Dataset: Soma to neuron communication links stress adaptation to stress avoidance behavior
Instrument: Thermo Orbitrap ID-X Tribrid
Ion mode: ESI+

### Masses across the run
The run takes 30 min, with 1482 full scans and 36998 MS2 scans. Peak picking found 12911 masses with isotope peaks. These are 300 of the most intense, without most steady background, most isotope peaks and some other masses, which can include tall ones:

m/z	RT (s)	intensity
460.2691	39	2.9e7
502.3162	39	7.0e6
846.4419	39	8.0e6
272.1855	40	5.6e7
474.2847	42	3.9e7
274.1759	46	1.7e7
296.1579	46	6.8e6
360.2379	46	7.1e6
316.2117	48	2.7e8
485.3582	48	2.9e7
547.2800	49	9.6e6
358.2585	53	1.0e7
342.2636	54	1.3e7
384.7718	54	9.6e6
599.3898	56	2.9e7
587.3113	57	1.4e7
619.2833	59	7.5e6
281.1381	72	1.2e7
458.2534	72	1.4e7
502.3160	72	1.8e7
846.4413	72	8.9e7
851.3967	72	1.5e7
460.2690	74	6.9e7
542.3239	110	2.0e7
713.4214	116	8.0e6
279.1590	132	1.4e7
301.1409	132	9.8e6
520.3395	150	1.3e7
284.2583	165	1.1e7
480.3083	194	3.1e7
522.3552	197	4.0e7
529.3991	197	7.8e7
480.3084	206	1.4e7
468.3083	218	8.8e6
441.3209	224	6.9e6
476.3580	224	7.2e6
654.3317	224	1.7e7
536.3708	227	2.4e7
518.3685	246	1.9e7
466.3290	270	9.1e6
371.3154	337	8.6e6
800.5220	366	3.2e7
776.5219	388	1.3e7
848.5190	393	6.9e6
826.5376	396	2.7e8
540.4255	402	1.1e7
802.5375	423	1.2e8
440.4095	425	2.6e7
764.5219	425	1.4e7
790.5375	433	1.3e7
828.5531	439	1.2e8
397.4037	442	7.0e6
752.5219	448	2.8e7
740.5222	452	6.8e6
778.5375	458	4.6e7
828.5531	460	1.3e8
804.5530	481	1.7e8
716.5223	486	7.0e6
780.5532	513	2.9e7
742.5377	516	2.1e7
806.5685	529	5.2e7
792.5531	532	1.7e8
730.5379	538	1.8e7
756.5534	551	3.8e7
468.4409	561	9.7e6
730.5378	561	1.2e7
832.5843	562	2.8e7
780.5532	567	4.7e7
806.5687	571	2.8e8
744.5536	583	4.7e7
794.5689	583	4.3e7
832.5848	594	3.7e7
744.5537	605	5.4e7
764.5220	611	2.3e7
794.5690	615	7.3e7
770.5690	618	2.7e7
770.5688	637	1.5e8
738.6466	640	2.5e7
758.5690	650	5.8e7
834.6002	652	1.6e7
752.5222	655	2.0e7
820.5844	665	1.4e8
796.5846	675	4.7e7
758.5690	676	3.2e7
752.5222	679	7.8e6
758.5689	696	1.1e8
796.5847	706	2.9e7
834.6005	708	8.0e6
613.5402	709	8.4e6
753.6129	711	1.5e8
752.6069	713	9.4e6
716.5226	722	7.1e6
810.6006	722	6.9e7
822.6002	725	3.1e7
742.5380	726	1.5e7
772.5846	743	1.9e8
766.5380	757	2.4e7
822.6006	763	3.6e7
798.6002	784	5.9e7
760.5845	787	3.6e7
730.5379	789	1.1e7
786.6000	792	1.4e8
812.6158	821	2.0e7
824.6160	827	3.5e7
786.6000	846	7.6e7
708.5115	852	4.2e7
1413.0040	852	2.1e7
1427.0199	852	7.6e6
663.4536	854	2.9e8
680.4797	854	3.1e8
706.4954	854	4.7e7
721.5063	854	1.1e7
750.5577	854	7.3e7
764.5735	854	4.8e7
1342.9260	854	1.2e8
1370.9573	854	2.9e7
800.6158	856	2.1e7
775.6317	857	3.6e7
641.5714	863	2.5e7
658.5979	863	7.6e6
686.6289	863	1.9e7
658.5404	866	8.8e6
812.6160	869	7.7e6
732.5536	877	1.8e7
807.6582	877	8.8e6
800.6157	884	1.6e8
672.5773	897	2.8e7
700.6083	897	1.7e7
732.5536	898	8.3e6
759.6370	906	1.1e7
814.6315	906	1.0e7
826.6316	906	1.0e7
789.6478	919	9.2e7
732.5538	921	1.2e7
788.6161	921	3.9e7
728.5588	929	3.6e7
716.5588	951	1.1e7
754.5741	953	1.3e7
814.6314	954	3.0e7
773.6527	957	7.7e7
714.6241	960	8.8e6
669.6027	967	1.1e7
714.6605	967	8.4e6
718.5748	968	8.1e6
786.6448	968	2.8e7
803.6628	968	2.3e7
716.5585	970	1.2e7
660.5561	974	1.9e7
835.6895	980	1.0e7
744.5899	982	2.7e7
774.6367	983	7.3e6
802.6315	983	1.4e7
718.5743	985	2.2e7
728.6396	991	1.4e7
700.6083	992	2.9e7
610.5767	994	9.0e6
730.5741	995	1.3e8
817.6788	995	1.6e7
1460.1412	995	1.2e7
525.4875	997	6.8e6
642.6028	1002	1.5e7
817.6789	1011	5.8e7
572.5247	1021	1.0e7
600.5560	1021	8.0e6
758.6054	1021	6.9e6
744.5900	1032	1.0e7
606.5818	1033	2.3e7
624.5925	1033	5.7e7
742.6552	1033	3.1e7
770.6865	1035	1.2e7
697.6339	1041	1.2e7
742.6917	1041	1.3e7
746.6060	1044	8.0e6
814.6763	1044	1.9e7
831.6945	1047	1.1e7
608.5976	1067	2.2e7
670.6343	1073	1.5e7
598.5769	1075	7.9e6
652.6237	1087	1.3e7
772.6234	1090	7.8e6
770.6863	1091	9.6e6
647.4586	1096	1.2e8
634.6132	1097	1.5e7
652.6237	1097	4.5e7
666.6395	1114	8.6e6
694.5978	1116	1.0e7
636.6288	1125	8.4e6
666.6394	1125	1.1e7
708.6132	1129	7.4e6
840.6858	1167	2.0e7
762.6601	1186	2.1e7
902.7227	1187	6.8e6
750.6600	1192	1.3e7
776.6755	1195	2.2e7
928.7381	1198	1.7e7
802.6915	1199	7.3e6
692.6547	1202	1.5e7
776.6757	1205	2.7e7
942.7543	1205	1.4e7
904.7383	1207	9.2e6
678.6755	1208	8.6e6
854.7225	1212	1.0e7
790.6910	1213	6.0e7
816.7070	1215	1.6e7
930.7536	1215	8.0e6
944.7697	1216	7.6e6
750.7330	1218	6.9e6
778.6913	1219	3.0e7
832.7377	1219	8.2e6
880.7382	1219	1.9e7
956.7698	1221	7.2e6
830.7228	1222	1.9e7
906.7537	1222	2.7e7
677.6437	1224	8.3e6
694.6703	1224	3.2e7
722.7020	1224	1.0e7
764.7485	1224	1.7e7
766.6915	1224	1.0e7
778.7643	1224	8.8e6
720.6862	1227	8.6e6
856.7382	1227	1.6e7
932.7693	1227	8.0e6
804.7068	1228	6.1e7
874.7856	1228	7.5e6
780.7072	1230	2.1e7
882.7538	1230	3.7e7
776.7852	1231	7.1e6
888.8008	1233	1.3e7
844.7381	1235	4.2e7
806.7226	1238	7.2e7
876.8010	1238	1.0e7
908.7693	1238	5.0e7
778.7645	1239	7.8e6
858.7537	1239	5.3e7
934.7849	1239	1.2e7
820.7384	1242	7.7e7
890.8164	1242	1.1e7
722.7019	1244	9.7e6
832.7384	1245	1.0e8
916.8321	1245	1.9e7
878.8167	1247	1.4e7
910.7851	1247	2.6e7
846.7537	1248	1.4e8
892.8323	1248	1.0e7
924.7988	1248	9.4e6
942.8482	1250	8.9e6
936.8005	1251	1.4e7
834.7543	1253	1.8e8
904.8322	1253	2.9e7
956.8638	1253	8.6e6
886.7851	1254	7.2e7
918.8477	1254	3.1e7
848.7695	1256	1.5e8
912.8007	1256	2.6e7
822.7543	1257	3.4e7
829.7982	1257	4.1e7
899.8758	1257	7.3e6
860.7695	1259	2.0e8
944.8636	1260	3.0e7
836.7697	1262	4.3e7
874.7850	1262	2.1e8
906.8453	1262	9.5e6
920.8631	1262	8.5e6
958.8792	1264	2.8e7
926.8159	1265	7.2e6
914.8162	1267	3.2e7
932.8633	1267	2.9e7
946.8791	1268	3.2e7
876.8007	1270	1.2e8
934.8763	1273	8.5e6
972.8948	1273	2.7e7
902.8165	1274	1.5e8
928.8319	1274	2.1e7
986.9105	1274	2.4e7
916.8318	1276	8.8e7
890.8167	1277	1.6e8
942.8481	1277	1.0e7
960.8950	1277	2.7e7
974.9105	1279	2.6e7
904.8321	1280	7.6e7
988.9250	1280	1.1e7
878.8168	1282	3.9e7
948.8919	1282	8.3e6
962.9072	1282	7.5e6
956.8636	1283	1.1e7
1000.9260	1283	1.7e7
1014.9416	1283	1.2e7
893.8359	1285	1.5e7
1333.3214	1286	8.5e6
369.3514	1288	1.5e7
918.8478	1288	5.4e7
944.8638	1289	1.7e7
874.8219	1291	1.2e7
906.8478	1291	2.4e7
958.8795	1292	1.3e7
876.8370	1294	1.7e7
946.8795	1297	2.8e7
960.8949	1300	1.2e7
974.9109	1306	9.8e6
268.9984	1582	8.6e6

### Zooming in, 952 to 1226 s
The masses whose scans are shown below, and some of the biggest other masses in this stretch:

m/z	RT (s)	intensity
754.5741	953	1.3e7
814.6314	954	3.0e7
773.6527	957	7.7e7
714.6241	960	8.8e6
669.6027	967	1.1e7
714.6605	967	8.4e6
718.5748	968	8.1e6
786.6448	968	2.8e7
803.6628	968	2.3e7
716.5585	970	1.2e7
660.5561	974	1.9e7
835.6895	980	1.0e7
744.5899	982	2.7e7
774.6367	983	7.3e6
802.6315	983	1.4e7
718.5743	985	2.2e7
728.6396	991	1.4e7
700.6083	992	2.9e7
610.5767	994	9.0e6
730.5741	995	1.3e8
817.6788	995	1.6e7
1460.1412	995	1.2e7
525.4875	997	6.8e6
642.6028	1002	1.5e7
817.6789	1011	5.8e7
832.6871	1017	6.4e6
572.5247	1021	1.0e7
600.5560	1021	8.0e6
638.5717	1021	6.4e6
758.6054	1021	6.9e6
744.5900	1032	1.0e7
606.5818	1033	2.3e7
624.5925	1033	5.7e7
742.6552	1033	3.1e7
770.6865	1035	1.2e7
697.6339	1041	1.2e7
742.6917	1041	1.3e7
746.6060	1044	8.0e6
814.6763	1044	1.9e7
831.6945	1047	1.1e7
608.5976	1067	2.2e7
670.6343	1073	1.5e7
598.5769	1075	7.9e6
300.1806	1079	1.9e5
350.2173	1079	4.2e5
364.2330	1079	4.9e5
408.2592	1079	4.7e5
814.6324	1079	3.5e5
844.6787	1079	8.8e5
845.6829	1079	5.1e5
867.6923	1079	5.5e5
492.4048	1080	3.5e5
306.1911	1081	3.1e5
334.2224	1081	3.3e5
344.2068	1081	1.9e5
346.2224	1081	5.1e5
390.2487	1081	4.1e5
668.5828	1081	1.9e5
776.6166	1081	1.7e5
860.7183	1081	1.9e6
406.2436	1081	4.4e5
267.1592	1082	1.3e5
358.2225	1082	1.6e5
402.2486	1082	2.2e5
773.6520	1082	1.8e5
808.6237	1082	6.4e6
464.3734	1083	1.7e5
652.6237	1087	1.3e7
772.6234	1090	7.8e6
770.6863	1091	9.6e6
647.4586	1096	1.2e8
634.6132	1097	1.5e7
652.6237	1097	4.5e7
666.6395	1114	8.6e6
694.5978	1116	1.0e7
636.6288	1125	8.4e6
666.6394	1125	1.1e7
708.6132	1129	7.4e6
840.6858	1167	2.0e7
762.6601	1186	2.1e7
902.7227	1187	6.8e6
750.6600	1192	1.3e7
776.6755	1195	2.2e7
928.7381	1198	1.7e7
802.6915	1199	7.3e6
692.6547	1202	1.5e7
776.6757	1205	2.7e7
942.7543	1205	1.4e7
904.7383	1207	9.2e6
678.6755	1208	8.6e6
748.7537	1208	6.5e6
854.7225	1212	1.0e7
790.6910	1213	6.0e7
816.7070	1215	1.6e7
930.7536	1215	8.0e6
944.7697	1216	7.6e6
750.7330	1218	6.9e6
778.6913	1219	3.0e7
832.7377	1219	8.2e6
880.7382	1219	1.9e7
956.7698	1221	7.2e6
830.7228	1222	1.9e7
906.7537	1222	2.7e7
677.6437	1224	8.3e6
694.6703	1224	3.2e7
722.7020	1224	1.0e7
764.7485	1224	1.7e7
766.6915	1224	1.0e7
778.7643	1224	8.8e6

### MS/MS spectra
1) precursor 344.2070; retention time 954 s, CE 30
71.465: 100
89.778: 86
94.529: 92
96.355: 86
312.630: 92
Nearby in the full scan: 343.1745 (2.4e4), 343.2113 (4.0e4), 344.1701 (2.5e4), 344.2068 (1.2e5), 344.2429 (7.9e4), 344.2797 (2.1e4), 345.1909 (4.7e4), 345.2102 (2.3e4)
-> Ion formula probably C17H30NO6+. This ion alone may not settle the call. Much of the strong signal is not assigned to this ion.

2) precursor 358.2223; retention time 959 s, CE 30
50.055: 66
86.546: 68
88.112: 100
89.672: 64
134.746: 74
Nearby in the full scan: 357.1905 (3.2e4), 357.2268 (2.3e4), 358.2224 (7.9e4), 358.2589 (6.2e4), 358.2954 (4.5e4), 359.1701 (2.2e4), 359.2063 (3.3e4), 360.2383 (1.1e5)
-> Ion formula probably C18H32NO6+. This ion alone may not settle the call. Much of the strong signal is not assigned to this ion. The spectrum may be mixed.

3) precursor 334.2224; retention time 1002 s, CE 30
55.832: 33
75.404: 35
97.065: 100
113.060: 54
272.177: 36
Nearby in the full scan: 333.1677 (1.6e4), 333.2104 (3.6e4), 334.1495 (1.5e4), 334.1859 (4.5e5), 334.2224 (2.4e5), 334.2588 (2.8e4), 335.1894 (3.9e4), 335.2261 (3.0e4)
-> The ion is C16H32NO6+. The spectrum may be mixed.
Assigned peaks: 97.065 C6H9O+; 113.060 C6H9O2+

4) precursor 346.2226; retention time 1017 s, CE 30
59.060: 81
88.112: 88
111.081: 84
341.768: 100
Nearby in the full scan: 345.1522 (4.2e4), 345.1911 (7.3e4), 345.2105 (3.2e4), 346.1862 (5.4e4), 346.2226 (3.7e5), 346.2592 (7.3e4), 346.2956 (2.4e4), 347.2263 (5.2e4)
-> The ion is C17H32NO6+. A better scan would help confirm this. Much of the strong signal is not assigned to this ion.

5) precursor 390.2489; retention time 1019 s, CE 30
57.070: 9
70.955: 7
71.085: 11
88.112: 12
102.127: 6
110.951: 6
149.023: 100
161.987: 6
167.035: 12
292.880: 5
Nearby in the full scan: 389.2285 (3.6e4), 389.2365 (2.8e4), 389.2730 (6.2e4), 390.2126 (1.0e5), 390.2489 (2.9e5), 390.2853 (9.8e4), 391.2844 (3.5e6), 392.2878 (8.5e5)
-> Small ions: 102.127 C6H16N+, 88.112 C5H14N+, 71.085 C5H11+, 57.070 C4H9+. Formula: undetermined. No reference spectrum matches.

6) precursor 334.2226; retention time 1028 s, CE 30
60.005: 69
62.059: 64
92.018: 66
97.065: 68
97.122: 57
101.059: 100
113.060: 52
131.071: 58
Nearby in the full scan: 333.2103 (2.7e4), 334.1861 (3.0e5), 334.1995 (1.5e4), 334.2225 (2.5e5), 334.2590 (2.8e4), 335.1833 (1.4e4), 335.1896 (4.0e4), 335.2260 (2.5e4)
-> Ion formula probably C16H32NO6+. A better scan would help confirm this. The spectrum may be mixed.
Assigned peaks: 62.059 C2H8NO+; 97.065 C6H9O+; 101.059 C5H9O2+; 113.060 C6H9O2+

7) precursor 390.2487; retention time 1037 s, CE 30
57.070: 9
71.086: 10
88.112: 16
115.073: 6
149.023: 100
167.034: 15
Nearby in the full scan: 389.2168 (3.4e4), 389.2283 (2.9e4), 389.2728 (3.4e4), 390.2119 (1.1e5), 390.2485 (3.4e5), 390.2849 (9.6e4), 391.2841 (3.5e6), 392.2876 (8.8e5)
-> Small ions: 88.112 C5H14N+, 71.086 C5H11+, 57.070 C4H9+. Formula: undetermined. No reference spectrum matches.

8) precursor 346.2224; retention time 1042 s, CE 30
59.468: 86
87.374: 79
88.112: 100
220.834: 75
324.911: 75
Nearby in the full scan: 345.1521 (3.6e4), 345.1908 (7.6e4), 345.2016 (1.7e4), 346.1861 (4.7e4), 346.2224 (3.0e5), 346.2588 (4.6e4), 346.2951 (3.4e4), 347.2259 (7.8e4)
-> Ion formula probably C17H32NO6+. A better scan would help confirm this. Much of the strong signal is not assigned to this ion.

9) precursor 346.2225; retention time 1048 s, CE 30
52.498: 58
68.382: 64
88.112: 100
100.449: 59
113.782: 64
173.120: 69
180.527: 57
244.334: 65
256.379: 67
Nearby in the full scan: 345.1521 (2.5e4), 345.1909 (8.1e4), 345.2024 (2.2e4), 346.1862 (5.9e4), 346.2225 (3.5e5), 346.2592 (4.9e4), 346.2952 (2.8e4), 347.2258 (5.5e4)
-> Ion formula probably C17H32NO6+. A better scan would help confirm this. Much of the strong signal is not assigned to this ion.

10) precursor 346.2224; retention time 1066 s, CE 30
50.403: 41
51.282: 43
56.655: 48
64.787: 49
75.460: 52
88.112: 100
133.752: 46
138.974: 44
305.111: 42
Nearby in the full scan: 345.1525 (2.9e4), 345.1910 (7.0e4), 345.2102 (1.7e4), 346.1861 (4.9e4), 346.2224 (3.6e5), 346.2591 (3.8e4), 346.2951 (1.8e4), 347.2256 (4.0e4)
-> Ion formula probably C17H32NO6+. A better scan would help confirm this. Much of the strong signal is not assigned to this ion.

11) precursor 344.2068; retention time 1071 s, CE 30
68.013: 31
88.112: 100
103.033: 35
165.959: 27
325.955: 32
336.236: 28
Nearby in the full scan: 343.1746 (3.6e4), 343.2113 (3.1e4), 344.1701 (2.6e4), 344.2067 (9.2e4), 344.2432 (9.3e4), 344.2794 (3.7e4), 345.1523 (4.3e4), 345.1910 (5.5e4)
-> Ion formula probably C17H30NO6+. This ion alone may not settle the call. The spectrum may be mixed.
Assigned peaks: 68.013 C3H2NO+; 88.112 C5H14N+

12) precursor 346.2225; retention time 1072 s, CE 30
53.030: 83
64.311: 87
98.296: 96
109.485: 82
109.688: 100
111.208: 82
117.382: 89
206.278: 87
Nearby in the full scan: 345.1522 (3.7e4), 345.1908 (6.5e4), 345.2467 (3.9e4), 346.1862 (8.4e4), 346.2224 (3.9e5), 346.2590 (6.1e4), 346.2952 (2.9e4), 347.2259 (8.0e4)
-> The ion is C17H32NO6+. A better scan would help confirm this. Much of the strong signal is not assigned to this ion.

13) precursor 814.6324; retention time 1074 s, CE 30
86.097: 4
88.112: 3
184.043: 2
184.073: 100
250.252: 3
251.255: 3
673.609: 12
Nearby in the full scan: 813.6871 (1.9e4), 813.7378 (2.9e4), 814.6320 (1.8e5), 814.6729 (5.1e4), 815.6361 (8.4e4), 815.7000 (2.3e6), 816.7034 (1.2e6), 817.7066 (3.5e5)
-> Ion formula probably C46H89NO8P+. Class: Glycerophospholipids.
Assigned peaks: 184.073 C5H15NO4P+

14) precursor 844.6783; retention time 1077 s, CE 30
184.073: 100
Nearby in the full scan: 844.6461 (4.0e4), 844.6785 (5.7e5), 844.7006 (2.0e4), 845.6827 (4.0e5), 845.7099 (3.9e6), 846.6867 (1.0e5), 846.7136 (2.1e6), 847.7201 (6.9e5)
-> Likely formula C48H94NO8P ([M+H]+, ion C48H95NO8P+).
Assigned peaks: 184.073 C5H15NO4P+

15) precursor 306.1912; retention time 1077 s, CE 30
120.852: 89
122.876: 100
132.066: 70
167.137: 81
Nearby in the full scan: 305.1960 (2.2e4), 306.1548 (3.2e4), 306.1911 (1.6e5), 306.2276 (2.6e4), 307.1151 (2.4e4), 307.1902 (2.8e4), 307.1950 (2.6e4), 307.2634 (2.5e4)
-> Ion formula probably C14H28NO6+. This ion alone may not settle the call. Much of the strong signal is not assigned to this ion.

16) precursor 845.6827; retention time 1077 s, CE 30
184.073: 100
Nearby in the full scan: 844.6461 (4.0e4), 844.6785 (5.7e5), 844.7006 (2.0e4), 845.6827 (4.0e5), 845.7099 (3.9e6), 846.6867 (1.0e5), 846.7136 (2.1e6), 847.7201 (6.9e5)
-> Lipid PC 40:1 (C48H94NO8P, [M+H]+); chains and positions are not fixed. What was isolated is the M+1 isotope of that ion. The spectrum may be mixed.

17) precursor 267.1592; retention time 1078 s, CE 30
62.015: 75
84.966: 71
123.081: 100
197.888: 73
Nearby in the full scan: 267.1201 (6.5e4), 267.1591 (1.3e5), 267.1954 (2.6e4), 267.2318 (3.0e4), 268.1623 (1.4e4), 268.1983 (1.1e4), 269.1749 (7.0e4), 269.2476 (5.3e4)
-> Ion formula probably C15H23O4+.
Assigned peaks: 123.081 C8H11O+

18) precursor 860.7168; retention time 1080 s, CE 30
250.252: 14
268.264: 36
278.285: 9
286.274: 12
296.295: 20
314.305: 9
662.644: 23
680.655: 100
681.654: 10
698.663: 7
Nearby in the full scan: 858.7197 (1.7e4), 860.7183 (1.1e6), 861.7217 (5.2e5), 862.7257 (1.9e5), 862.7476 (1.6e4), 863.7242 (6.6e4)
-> Likely formula C49H97NO10 ([M+H]+, ion C49H98NO10+). Class: Sphingolipids.
Assigned peaks: 250.252 C17H32N+; 268.264 C17H34NO+; 286.274 C17H36NO2+; 296.295 C19H38NO+; 314.305 C19H40NO2+; 662.644 C43H84NO3+; 680.655 C43H86NO4+; 681.654 C47H85O2+; 698.663 C43H88NO5+

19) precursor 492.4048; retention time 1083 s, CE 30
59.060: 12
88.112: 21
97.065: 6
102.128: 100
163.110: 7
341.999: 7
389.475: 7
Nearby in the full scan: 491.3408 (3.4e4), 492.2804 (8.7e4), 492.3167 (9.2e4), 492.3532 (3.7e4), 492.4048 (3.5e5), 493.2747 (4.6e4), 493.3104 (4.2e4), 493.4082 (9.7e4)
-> Ion formula probably C30H54NO4+.
Assigned peaks: 88.112 C5H14N+; 97.065 C6H9O+; 102.128 C6H16N+

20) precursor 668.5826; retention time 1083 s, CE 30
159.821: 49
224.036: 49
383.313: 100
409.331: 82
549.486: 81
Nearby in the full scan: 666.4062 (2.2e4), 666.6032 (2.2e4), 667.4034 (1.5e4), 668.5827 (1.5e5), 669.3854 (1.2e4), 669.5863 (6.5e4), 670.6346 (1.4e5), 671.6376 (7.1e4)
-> Ion formula probably C40H78NO6+. A better scan would help confirm this.

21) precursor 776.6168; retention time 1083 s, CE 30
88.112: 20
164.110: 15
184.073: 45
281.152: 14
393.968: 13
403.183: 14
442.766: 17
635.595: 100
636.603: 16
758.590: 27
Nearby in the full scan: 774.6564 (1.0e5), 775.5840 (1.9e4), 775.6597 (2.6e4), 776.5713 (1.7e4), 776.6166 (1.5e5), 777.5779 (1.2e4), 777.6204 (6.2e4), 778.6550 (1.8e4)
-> The ion is C43H87NO8P+. Class: Glycerophospholipids.
Assigned peaks: 88.112 C5H14N+; 184.073 C5H15NO4P+; 281.152 C12H26O5P+; 635.595 C41H79O4+

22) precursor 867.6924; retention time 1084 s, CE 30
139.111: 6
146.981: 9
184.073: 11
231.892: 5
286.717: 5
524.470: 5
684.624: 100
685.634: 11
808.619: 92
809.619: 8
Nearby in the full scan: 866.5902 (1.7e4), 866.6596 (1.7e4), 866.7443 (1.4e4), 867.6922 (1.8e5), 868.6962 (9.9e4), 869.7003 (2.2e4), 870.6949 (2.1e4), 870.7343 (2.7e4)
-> Likely the lipid SM 43:1;O3 (C48H97N2O7P, [M+Na]+).
Assigned peaks: 139.111 C9H15O+; 146.981 C2H5NaO4P+; 684.624 C43H83NNaO3+; 808.619 C45H88NNaO7P+ (C3H9N lost)

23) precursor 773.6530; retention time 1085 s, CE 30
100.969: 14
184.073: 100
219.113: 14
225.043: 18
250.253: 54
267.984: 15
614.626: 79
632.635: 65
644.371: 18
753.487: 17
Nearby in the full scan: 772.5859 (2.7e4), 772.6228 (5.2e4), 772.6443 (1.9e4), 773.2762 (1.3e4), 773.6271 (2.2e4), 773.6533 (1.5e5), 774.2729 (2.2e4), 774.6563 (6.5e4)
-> The ion is C44H90N2O6P+.

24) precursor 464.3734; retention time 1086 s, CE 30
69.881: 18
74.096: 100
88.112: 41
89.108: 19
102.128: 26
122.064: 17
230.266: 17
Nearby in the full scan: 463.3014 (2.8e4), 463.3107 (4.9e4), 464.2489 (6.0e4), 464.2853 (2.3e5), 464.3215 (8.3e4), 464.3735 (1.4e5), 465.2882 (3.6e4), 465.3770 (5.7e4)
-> The ion is C28H50NO4+.
Assigned peaks: 74.096 C4H12N+; 88.112 C5H14N+; 102.128 C6H16N+

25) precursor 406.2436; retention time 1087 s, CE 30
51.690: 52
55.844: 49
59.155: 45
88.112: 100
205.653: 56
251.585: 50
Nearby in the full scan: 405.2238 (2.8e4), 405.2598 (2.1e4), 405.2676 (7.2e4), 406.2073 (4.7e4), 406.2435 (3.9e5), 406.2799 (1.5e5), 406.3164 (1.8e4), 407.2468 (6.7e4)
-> Ion formula probably C19H36NO8+. A better scan would help confirm this. Much of the strong signal is not assigned to this ion.

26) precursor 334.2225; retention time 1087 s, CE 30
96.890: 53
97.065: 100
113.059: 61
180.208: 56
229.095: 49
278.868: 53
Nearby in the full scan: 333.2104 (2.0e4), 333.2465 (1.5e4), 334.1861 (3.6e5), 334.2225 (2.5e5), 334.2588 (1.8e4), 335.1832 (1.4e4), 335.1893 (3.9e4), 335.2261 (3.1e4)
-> Ion formula probably C16H32NO6+. A better scan would help confirm this. Much of the strong signal is not assigned to this ion. The spectrum may be mixed.

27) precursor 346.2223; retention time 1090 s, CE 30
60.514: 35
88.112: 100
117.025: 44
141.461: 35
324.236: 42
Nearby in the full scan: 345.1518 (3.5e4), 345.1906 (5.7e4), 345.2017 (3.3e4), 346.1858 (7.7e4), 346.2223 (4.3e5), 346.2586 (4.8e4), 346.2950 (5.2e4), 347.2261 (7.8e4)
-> Ion formula probably C17H32NO6+. A better scan would help confirm this. Much of the strong signal is not assigned to this ion.

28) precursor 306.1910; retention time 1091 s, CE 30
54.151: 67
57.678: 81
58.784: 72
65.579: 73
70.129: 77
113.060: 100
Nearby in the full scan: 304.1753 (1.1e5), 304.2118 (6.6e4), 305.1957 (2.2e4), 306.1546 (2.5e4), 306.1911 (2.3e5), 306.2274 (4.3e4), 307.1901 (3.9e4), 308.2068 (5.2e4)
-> Ion formula probably C14H28NO6+. This ion alone may not settle the call. Much of the strong signal is not assigned to this ion.

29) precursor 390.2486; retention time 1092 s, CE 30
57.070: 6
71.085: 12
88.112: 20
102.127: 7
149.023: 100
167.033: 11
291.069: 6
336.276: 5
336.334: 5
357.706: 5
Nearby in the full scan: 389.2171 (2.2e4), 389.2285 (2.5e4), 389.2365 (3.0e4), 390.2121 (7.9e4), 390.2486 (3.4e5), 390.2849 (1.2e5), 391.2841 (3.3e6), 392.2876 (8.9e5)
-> Small ions: 102.127 C6H16N+, 88.112 C5H14N+, 71.085 C5H11+, 57.070 C4H9+. Formula: undetermined. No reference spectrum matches.

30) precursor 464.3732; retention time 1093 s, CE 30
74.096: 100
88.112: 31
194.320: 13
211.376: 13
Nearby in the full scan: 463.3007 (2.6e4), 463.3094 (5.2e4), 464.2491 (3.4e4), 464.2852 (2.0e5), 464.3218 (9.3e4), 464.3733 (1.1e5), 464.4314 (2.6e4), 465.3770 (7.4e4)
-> Ion formula probably C28H50NO4+. The spectrum may be mixed.
Assigned peaks: 74.096 C4H12N+; 88.112 C5H14N+

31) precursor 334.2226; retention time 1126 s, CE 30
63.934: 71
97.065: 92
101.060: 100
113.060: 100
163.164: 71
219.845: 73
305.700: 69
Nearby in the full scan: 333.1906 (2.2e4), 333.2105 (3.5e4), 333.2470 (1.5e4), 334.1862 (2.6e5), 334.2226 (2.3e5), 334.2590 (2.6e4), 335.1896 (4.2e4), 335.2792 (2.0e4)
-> The ion is C16H32NO6+. A better scan would help confirm this. The spectrum may be mixed.
Assigned peaks: 97.065 C6H9O+; 101.060 C5H9O2+; 113.060 C6H9O2+

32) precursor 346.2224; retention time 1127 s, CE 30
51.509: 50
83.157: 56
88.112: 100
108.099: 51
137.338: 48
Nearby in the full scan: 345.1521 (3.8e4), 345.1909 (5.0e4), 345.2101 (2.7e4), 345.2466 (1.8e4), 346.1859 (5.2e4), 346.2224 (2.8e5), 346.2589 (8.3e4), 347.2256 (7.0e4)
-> Ion formula probably C17H32NO6+. A better scan would help confirm this. Much of the strong signal is not assigned to this ion.

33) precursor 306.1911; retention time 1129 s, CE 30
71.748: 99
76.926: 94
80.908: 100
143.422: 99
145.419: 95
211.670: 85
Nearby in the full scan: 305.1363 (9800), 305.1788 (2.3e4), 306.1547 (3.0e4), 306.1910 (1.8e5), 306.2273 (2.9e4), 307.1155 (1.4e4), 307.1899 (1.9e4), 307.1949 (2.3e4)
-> Ion formula probably C14H28NO6+. A better scan would help confirm this. Much of the strong signal is not assigned to this ion.

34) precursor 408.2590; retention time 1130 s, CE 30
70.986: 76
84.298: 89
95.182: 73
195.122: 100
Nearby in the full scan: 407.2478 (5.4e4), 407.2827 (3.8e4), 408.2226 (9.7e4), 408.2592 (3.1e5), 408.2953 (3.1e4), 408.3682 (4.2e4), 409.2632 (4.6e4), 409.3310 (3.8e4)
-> Ion formula probably C19H38NO8+. A better scan would help confirm this. Much of the strong signal is not assigned to this ion.

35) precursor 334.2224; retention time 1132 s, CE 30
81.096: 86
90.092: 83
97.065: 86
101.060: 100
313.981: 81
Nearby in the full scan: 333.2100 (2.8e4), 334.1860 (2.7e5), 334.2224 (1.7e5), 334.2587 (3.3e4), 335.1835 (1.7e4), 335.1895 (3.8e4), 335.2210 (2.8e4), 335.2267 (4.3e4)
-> Ion formula probably C16H32NO6+. The spectrum may be mixed.
Assigned peaks: 90.092 C4H12NO+; 97.065 C6H9O+; 101.060 C5H9O2+

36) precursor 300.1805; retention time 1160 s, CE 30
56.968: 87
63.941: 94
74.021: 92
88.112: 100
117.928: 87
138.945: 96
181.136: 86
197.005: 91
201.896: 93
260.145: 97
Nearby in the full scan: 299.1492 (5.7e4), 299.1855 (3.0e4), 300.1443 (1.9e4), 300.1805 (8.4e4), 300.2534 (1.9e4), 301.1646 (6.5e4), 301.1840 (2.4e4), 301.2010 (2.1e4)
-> Ion formula probably C15H26NO5+. Much of the strong signal is not assigned to this ion.

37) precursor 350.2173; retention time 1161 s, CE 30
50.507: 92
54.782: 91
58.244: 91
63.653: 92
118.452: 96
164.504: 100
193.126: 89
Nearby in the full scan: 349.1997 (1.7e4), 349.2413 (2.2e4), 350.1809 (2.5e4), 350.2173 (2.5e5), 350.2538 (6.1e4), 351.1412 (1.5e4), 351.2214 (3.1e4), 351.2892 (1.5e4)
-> Ion formula probably C16H32NO7+. This ion alone may not settle the call. Much of the strong signal is not assigned to this ion.

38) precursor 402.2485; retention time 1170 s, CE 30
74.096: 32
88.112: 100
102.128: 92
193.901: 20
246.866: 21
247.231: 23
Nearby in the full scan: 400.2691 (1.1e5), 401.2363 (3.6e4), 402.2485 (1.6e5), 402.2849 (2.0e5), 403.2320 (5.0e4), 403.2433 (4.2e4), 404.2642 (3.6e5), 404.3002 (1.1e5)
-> Ion formula probably C20H36NO7+. This ion alone may not settle the call. The spectrum may be mixed.
Assigned peaks: 74.096 C4H12N+; 88.112 C5H14N+; 102.128 C6H16N+

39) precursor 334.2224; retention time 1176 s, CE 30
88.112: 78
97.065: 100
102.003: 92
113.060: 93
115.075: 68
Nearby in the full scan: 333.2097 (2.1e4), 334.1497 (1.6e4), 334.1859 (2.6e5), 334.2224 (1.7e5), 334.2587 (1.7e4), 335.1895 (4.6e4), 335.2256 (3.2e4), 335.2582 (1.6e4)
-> The ion is C16H32NO6+.
Assigned peaks: 88.112 C5H14N+; 97.065 C6H9O+; 113.060 C6H9O2+; 115.075 C6H11O2+

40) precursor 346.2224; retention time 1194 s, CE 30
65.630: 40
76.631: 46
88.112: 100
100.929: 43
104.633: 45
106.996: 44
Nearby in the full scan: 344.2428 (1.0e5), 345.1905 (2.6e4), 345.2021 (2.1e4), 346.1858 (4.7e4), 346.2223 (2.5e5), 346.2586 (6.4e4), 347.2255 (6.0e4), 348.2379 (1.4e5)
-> Ion formula probably C17H32NO6+. A better scan would help confirm this. Much of the strong signal is not assigned to this ion.

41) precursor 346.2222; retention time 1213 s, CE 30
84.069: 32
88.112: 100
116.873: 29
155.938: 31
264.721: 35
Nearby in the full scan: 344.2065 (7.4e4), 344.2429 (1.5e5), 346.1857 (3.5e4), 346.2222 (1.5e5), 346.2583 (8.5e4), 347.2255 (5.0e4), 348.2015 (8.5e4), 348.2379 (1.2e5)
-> Ion formula probably C17H32NO6+. A better scan would help confirm this. Much of the strong signal is not assigned to this ion.

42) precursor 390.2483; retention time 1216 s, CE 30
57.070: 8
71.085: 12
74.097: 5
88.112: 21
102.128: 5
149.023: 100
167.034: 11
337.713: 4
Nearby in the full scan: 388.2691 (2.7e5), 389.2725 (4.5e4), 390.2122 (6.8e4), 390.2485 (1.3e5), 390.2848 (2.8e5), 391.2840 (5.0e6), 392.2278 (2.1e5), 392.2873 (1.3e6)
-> Small ions: 88.112 C5H14N+, 74.097 C4H12N+, 71.085 C5H11+, 57.070 C4H9+. Formula: undetermined. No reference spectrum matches. The spectrum may be mixed.

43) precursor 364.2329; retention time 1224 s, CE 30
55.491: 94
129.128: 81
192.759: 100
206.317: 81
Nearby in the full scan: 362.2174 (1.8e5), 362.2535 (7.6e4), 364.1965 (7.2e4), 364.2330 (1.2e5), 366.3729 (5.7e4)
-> Ion formula probably C17H34NO7+. This ion alone may not settle the call. Much of the strong signal is not assigned to this ion.

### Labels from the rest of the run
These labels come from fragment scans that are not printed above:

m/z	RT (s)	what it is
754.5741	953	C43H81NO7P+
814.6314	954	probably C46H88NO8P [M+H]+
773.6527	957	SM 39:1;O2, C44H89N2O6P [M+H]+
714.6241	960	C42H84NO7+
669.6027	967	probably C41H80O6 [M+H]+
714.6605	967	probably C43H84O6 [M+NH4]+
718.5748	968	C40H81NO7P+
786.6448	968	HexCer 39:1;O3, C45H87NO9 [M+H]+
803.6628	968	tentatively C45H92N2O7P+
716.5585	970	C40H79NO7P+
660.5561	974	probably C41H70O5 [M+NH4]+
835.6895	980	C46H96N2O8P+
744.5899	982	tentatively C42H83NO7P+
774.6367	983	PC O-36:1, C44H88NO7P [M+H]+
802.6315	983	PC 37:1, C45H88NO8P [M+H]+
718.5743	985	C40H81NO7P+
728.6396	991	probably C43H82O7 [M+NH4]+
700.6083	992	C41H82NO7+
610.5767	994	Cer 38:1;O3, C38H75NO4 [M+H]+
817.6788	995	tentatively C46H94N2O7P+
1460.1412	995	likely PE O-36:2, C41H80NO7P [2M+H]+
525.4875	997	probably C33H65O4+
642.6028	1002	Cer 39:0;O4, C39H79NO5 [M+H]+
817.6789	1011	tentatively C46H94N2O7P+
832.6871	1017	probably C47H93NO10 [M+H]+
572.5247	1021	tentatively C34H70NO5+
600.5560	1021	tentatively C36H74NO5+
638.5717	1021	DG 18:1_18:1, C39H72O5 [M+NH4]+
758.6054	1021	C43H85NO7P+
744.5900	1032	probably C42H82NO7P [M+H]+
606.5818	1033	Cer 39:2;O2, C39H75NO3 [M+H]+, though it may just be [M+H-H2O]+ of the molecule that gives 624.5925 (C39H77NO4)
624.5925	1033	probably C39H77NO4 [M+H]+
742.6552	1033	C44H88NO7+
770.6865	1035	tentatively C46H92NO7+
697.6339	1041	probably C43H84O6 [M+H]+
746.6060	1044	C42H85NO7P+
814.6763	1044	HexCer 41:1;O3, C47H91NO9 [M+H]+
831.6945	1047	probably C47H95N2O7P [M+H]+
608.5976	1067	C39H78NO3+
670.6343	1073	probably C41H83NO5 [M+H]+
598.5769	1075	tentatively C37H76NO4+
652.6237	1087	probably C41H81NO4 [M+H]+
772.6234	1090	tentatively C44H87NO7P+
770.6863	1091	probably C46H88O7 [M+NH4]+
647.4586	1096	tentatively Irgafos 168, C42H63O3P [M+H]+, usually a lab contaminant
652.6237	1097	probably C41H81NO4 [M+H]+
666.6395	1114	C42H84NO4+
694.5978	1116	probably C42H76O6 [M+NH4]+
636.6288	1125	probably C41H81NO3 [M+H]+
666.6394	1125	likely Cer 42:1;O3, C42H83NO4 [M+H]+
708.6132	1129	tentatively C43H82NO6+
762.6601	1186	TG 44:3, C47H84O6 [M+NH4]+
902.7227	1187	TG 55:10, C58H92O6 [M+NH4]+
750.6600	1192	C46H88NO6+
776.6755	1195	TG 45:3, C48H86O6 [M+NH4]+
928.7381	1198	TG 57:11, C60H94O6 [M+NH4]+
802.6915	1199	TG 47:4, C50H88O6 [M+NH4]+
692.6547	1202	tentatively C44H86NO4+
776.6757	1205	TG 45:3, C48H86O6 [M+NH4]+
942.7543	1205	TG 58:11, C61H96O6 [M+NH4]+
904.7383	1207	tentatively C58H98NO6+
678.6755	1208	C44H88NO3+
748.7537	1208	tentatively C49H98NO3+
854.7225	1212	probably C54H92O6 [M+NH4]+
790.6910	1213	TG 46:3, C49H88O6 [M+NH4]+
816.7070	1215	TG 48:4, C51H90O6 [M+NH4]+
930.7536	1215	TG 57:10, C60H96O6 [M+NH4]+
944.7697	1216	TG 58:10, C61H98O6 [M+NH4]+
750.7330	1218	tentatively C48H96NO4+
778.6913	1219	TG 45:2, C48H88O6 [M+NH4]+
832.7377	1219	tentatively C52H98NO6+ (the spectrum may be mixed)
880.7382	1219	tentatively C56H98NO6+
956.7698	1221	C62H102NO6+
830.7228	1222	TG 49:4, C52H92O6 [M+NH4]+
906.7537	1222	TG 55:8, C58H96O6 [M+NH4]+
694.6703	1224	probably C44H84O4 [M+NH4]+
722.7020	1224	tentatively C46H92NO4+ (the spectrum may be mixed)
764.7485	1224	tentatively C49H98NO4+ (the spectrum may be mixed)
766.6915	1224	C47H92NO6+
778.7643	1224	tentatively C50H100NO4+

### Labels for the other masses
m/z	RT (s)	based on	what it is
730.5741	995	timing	probably [M+H]+ of the molecule that gives 1460.1412 (likely PE O-36:2)
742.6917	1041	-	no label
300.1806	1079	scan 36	tentatively C15H26NO5+ (the spectrum may be mixed)
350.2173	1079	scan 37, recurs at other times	tentatively C16H32NO7+ (the spectrum may be mixed) (perhaps background, or a peak's tail)
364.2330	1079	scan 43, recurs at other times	tentatively C17H34NO7+ (the spectrum may be mixed) (perhaps background, or a peak's tail)
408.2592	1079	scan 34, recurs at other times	tentatively C19H38NO8+ (the spectrum may be mixed) (perhaps background, or a peak's tail)
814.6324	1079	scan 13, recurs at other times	tentatively C46H89NO8P+ (perhaps background, or a peak's tail)
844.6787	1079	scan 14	probably C48H94NO8P [M+H]+
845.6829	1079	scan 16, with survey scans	probably an isotope peak of 844.6787
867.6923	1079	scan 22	likely SM 43:1;O3, C48H97N2O7P [M+Na]+
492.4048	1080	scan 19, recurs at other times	tentatively C30H54NO4+ (perhaps background, or a peak's tail)
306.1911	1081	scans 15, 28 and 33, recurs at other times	tentatively C14H28NO6+ (the spectrum may be mixed) (perhaps background, or a peak's tail)
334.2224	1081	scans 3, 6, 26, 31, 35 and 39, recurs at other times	C16H32NO6+ (the spectrum may be mixed) (perhaps background, or a peak's tail)
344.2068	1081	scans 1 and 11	tentatively C17H30NO6+ (the spectrum may be mixed)
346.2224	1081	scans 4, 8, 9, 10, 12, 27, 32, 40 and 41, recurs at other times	probably C17H32NO6+ (the spectrum may be mixed) (perhaps background, or a peak's tail)
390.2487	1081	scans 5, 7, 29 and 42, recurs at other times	no label (perhaps background, or a peak's tail)
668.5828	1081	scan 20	tentatively C40H78NO6+
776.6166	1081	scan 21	C43H87NO8P+
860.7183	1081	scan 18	probably C49H97NO10 [M+H]+
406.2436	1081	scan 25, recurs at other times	tentatively C19H36NO8+ (the spectrum may be mixed) (perhaps background, or a peak's tail)
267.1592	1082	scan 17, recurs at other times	tentatively C15H23O4+ (perhaps background, or a peak's tail)
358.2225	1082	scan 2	tentatively C18H32NO6+ (the spectrum may be mixed)
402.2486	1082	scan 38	tentatively C20H36NO7+ (the spectrum may be mixed)
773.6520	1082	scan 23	probably C44H90N2O6P+
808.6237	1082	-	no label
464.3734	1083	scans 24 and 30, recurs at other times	C28H50NO4+ (perhaps background, or a peak's tail)
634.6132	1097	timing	probably [M+H-H2O]+ of the molecule that gives 652.6237 (C41H81NO4)
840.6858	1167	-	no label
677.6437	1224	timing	probably [M+H]+ of the molecule that gives 694.6703 (C44H84O4)

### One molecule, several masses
- At 995 s, 2 masses probably come from one molecule, likely PE O-36:2 (C41H80NO7P): 1460.1412 [2M+H]+ and 730.5741 [M+H]+.
- At 1097 s, 2 masses probably come from one molecule, C41H81NO4: 652.6237 [M+H]+ and 634.6132 [M+H-H2O]+.
- At 1224 s, 2 masses probably come from one molecule, C44H84O4: 694.6703 [M+NH4]+ and 677.6437 [M+H]+.